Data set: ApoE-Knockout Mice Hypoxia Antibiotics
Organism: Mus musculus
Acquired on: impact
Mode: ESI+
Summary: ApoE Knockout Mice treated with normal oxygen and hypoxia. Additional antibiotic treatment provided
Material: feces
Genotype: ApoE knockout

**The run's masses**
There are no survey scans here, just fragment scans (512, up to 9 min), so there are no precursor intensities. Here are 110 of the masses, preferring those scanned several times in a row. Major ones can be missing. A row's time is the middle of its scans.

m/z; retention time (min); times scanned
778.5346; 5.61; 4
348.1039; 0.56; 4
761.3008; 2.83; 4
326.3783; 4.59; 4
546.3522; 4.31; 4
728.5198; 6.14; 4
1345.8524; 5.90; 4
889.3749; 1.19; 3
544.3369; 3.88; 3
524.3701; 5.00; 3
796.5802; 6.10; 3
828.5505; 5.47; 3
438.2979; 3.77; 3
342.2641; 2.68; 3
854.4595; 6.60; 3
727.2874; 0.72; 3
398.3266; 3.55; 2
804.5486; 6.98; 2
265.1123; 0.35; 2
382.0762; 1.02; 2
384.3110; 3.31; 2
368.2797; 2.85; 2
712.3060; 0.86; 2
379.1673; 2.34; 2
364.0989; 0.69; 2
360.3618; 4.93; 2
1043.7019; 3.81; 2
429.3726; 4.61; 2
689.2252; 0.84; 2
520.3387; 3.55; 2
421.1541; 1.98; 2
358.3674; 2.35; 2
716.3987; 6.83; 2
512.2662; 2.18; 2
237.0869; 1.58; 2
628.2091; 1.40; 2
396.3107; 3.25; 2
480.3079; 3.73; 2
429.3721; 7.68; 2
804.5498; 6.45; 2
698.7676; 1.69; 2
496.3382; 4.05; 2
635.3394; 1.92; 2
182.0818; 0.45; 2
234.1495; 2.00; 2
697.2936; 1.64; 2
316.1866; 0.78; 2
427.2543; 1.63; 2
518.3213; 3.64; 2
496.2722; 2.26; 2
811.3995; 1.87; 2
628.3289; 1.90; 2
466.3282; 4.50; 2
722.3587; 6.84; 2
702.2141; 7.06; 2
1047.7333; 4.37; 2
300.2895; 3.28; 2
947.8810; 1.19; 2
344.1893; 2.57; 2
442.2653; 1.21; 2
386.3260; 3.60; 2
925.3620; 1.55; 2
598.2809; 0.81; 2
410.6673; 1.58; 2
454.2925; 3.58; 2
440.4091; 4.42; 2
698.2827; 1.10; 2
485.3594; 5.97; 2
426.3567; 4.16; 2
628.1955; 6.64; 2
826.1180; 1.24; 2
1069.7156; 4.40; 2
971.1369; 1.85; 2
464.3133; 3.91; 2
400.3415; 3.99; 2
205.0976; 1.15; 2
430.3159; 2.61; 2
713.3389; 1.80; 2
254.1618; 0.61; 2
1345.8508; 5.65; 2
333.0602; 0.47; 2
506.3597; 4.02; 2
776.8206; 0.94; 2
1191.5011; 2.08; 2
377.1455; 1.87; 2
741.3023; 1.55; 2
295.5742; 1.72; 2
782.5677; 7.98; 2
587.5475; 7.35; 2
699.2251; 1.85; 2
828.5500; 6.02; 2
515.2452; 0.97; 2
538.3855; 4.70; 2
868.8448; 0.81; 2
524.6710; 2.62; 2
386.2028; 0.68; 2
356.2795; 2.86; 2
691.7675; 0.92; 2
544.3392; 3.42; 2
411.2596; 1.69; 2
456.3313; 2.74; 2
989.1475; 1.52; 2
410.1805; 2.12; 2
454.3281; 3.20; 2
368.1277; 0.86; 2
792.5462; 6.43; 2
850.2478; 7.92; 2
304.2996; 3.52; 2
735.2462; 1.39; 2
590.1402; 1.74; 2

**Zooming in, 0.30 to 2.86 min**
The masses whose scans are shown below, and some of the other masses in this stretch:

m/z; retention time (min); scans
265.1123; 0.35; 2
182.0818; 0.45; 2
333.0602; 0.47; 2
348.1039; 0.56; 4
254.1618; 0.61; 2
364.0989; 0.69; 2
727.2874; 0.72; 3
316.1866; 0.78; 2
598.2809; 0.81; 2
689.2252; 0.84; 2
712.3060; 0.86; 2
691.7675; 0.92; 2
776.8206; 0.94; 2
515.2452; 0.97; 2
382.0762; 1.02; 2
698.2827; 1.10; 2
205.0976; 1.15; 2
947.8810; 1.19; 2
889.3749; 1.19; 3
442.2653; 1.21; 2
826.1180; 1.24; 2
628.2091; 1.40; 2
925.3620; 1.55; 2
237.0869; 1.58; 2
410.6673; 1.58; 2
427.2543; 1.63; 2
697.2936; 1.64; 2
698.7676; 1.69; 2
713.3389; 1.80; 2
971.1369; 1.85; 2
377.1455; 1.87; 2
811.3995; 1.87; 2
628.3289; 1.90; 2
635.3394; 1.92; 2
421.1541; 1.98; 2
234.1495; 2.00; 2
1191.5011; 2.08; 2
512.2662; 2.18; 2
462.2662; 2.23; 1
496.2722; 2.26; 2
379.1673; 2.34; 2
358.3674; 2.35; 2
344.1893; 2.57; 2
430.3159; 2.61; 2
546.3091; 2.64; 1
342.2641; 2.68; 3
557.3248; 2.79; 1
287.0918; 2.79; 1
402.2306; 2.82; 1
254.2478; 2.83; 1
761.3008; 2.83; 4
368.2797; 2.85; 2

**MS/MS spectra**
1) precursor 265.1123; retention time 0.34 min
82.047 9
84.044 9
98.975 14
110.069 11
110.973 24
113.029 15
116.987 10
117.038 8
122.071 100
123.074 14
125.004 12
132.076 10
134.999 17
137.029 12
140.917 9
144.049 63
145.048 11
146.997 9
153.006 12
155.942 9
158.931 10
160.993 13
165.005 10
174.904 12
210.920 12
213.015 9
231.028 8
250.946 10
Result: Ion formula probably C12H17N4OS+. Likely class: Diazines.
Peaks:
  84.044: C4H6NO+
  117.038: C5H9OS+
  122.071: C6H8N3+
  125.004: C4H3N3S+•
  137.029: C7H7NS+•
  144.049: C6H10NOS+

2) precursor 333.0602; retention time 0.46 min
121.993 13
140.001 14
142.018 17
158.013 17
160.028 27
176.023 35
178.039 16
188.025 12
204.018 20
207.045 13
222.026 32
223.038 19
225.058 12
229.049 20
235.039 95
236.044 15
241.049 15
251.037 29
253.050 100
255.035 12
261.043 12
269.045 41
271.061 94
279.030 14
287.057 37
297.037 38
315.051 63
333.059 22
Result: Precursor loses H2O to 315.051, 3 H2O to 279.030, CH2O2 + H2O to 269.045, C5H7NO3 to 204.018. No formula scored well. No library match.

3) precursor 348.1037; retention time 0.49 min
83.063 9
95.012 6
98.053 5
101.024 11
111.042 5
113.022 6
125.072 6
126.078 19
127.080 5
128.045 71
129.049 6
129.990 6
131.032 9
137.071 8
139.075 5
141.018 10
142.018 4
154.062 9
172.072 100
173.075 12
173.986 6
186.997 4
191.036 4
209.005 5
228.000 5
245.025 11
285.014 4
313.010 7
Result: Likely Cc1ncc([N+](=O)[O-])n1CCOC1OC(C(=O)O)C(O)C(O)C1O or a close isomer (C12H17N3O9, [M+H]+). Likely class: Organooxygen compounds.
Peaks:
  95.012: C5H3O2+
  101.024: C4H5O3+
  128.045: C4H6N3O2+
  137.071: C7H9N2O+
  139.075: C8H11O2+
  141.018: C6H5O4+
  172.072: C6H10N3O3+
  209.005: C4H5N2O8+

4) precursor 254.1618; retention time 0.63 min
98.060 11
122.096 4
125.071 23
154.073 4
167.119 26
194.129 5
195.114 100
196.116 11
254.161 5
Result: [M+H]+ of C11H19N5O2; a weak lead is Verpacamide A, NC(N)=NCCCC1NC(=O)C2CCCN2C1=O or something close to it. Likely class: Carboxylic acids and derivatives.
Peaks:
  98.060: C5H8NO+
  125.071: C6H9N2O+
  167.119: C9H15N2O+
  194.129: C10H16N3O+
  195.114: C10H15N2O2+
  254.161: precursor

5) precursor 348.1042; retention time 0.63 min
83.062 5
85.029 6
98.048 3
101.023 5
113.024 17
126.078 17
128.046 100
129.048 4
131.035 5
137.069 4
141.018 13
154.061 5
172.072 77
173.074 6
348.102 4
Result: Likely Cc1ncc([N+](=O)[O-])n1CCOC1OC(C(=O)O)C(O)C(O)C1O or a close isomer (C12H17N3O9, [M+H]+). Likely class: Organooxygen compounds.
Peaks:
  85.029: C4H5O2+
  101.023: C4H5O3+
  113.024: C5H5O3+
  128.046: C4H6N3O2+
  141.018: C6H5O4+
  154.061: C6H8N3O2+
  172.072: C6H10N3O3+
  348.102: precursor

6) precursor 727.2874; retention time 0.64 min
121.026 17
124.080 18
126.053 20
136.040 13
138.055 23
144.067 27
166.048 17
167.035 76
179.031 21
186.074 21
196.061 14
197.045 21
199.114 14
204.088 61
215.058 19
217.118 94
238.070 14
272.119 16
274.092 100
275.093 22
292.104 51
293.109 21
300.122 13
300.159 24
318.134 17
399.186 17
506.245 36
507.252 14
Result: By mass alone: 144.067 C6H10NO3+. No formula scored well. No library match.

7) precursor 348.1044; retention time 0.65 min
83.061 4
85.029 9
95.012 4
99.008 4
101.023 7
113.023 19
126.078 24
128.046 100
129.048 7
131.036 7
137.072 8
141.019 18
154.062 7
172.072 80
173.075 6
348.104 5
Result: Likely Cc1ncc([N+](=O)[O-])n1CCOC1OC(C(=O)O)C(O)C(O)C1O or a close isomer (C12H17N3O9, [M+H]+). Likely class: Organooxygen compounds.
Peaks:
  85.029: C4H5O2+
  99.008: C4H3O3+
  101.023: C4H5O3+
  113.023: C5H5O3+
  128.046: C4H6N3O2+
  137.072: C7H9N2O+
  141.019: C6H5O4+
  172.072: C6H10N3O3+
  348.104: precursor

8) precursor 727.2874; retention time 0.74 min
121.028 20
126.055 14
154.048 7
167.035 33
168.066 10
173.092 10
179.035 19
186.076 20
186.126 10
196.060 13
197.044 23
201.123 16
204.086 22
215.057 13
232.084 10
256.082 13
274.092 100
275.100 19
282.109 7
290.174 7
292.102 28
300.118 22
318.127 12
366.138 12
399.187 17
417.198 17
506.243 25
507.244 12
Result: Candidate ion formulas, none certain: C28H47N4O18+, score 0.58. The first would be C28H46N4O18 as [M+H]+. Assuming C28H47N4O18+: fragment formulas: 506.243 C19H40NO14+, 318.127 C24H16N+, 300.118 C12H18N3O6+, 282.109 C12H16N3O5+, 275.100 C9H15N4O6+, 274.092 C11H16NO7+, 256.082 C11H14NO6+, 215.057 C10H7N4O2+, 204.086 C8H14NO5+, 201.123 C9H17N2O3+, 197.044 C9H9O5+, 196.060 C9H10NO4+, 186.076 C8H12NO4+, 173.092 C7H13N2O3+, 168.066 C8H10NO3+, 126.055 C6H8NO2+, 121.028 C7H5O2+. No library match.

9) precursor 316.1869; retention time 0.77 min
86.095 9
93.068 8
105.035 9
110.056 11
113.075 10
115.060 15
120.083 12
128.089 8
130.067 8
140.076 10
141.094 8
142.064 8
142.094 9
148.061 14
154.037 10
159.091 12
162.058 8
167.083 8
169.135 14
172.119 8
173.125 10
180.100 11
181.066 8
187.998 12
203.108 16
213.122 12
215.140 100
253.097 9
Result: Ion formula probably C14H26N3O5+.
Peaks:
  148.061: C5H10NO4+
  154.037: C6H6N2O3+•
  169.135: C9H17N2O+
  203.108: C13H15O2+
  215.140: C10H19N2O3+

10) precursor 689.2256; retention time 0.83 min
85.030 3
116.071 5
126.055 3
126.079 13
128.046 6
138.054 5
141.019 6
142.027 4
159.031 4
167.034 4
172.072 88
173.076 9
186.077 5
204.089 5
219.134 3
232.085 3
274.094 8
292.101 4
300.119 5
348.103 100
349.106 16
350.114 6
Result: Ion formula probably C25H41N2O20+. Likely class: Organooxygen compounds. A better scan would help confirm this.
Peaks:
  116.071: C5H10NO2+
  141.019: C6H5O4+
  186.077: C8H12NO4+
  348.103: C24H14NO2+

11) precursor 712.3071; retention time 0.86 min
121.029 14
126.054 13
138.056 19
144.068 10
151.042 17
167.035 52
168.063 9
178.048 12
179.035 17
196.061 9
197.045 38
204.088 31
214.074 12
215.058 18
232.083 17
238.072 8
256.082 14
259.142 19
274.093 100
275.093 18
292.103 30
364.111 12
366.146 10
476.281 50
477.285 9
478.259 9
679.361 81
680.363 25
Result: By mass alone: 138.056 C7H8NO2+. No formula scored well. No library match.

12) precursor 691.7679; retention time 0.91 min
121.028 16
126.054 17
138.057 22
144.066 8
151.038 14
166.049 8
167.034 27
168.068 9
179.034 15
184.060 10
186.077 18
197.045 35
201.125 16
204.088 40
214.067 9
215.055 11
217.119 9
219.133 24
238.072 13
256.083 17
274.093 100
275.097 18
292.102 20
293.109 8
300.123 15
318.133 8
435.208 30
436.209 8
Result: By mass alone: 144.066 C6H10NO3+. No formula scored well. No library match.

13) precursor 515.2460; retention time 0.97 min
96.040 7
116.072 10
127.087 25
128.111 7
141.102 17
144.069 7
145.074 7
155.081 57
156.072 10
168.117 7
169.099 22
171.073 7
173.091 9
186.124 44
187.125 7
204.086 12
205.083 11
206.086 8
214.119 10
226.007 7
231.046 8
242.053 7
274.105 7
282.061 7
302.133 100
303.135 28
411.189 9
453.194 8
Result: Ion C21H35N6O9+, likely [M+H]+ of C21H34N6O9; structure open. Likely class: Carboxylic acids and derivatives. A better scan would help confirm this.
Possible structures for C21H34N6O9 [M+H]+ (probability):
  CC(C)C(NC(=O)C(N)CC(N)=O)C(=O)N1CCCC1C(=O)NCC(=O)NC(CCC(=O)O)C(=O)O (in silico) (0.19)
  not listed (0.81)
Peaks:
  127.087: C6H11N2O+
  141.102: C7H13N2O+
  155.081: C7H11N2O2+
  186.124: C8H16N3O2+
  214.119: C9H16N3O3+
  231.046: C4H11N2O9+
  242.053: C7H8N5O5+

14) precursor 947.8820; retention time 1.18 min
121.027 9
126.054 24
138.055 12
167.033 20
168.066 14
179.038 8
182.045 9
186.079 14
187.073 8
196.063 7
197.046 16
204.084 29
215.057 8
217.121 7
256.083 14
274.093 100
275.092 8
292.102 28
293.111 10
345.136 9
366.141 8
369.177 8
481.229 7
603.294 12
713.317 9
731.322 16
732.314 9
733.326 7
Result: By mass alone: 168.066 C8H10NO3+, 138.055 C7H8NO2+. No formula scored well. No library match.

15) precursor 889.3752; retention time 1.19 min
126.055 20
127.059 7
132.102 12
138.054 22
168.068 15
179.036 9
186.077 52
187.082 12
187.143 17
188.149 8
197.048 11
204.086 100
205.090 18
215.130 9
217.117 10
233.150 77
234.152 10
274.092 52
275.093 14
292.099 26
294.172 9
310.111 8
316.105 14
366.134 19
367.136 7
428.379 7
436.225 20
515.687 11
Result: Ion formula probably C35H61N4O22+.
Peaks:
  126.055: C6H8NO2+
  132.102: C6H14NO2+
  138.054: C7H8NO2+
  168.068: C11H8N2+•
  186.077: C8H12NO4+
  187.143: C9H19N2O2+
  197.048: C12H7NO2+•
  204.086: C8H14NO5+
  215.130: C12H15N4+
  217.117: C9H17N2O4+
  233.150: C10H21N2O4+
  274.092: C11H16NO7+
  292.099: C6H18N3O10+
  316.105: C13H18NO8+

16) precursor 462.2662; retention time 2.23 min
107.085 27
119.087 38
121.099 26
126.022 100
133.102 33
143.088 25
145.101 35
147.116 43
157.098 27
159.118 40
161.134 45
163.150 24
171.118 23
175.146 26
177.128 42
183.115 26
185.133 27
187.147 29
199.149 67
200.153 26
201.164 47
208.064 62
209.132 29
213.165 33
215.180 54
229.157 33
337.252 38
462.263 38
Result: Ion formula probably C26H40NO4S+.
Peaks:
  107.085: C8H11+
  126.022: C2H8NO3S+
  133.102: C10H13+
  143.088: C8H15S+
  145.101: C11H13+
  147.116: C11H15+
  177.128: C12H17O+
  185.133: C14H17+
  187.147: C14H19+
  199.149: C15H19+
  201.164: C15H21+
  208.064: C7H14NO4S+
  209.132: C16H17+
  215.180: C16H23+
  337.252: C24H33O+
  462.263: precursor

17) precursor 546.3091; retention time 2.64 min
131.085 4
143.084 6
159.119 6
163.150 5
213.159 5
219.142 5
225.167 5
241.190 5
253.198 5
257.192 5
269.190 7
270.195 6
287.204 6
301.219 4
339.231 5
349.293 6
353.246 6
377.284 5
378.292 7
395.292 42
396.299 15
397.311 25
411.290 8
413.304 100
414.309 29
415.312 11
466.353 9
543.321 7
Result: The ion is C27H48NO8S+. Another ion of the same compound would help confirm this.

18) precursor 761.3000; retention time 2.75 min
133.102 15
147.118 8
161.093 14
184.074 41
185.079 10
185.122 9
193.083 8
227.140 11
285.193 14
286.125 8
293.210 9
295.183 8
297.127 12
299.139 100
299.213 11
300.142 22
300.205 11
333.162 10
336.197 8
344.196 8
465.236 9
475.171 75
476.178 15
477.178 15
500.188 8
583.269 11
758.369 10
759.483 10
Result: By mass alone: 147.118 C11H15+, 133.102 C10H13+. No formula scored well. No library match.

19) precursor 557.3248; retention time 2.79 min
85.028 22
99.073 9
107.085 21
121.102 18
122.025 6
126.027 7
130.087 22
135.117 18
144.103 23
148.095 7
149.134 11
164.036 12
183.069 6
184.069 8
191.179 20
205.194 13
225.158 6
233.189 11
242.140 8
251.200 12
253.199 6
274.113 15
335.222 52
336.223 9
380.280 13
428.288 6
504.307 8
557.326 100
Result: By mass alone: 135.117 C10H15+, 130.087 C6H12NO2+, 107.085 C8H11+, 85.028 C4H5O2+. No formula scored well. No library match.

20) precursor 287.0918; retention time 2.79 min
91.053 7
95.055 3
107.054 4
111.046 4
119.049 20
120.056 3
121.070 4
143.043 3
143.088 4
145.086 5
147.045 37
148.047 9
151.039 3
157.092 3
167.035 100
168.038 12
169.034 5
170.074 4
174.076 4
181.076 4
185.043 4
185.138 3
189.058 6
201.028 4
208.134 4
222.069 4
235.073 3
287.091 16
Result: Ion C16H15O5+, likely [M+H]+ of C16H14O5; structure open. Likely class: Flavonoids. A better scan would help confirm this.
Possible structures for C16H14O5 [M+H]+ (probability):
  Sakuranetin, COc1cc(O)c2c(c1)OC(c1ccc(O)cc1)CC2=O (0.25)
  COc1cc(O)cc2c1C(=O)CC(c1ccc(O)cc1)O2 (0.04)
  Poriol, Cc1c(O)cc2c(c1O)C(=O)CC(c1ccc(O)cc1)O2 (0.03)
  COc1cc(O)c2c(c1)OC(c1cccc(O)c1)CC2=O (in silico) (0.03)
  not listed (0.65)
Peaks:
  119.049: C8H7O+
  147.045: C9H7O2+
  167.035: C8H7O4+
  287.091: precursor

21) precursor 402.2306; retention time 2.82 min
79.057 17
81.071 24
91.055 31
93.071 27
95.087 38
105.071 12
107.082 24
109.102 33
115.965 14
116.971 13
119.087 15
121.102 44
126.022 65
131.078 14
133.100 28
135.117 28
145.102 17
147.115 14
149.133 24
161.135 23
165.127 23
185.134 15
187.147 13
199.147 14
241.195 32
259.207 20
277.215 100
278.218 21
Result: Tentatively the lipid FA 18:3;O amide of taurine (C20H35NO5S, [M+H]+).
Peaks:
  91.055: C7H7+
  93.071: C7H9+
  95.087: C7H11+
  105.071: C8H9+
  109.102: C8H13+
  121.102: C9H13+
  126.022: C2H8NO3S+
  135.117: C10H15+
  145.102: C11H13+
  149.133: C11H17+
  165.127: C11H17O+
  187.147: C14H19+
  199.147: C15H19+
  241.195: C18H25+
  259.207: C18H27O+
  277.215: C18H29O2+

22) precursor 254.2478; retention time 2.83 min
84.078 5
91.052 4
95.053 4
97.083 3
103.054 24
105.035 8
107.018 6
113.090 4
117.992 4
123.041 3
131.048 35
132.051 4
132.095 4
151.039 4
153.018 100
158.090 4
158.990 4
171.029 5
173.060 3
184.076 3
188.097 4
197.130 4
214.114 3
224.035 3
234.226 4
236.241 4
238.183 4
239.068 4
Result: Ion formula probably C16H32NO+. Much of the strong signal is not assigned to this ion.

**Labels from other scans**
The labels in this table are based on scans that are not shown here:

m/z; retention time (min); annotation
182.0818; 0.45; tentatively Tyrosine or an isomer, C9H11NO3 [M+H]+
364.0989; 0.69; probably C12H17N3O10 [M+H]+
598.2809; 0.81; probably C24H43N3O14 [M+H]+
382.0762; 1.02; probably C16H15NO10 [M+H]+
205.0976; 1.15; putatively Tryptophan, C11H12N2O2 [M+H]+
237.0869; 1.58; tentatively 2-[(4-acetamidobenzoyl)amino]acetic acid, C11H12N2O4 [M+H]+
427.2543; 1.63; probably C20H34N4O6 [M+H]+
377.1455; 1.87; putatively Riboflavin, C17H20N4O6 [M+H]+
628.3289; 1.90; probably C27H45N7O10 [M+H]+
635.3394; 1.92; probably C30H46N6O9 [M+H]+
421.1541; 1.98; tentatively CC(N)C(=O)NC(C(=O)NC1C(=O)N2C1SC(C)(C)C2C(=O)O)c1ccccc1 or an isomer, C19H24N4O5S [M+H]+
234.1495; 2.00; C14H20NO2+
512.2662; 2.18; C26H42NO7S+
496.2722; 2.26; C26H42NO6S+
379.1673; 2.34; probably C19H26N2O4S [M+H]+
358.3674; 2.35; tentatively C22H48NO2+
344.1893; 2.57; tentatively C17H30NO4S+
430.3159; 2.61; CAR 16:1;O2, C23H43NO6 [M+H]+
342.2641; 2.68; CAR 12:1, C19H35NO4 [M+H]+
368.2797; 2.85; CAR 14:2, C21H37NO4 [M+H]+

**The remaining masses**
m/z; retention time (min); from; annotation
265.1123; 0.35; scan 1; tentatively C12H17N4OS+
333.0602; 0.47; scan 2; not assigned
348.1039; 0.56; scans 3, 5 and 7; likely Cc1ncc([N+](=O)[O-])n1CCOC1OC(C(=O)O)C(O)C(O)C1O or an isomer, C12H17N3O9 [M+H]+
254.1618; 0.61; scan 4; tentatively Verpacamide A or an isomer, C11H19N5O2 [M+H]+
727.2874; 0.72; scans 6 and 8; not assigned
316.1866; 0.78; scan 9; tentatively C14H26N3O5+
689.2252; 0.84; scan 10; tentatively C25H41N2O20+
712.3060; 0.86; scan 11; not assigned
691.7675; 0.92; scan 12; not assigned
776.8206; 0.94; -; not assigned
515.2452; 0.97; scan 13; probably C21H34N6O9 [M+H]+
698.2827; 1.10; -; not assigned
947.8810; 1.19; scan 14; not assigned
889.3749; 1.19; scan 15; tentatively C35H61N4O22+
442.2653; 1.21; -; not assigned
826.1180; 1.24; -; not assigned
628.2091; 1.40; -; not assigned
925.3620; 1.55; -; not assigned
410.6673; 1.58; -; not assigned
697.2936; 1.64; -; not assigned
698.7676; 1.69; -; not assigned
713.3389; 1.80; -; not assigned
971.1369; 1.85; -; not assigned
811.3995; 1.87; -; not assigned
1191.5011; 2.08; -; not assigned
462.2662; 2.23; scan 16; tentatively C26H40NO4S+
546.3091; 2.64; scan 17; probably C27H48NO8S+
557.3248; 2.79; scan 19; not assigned
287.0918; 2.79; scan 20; probably C16H14O5 [M+H]+
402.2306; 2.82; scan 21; tentatively FA 18:3;O amide of taurine, C20H35NO5S [M+H]+
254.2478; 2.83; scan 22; tentatively C16H32NO+ (the spectrum may be mixed)
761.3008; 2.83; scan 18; not assigned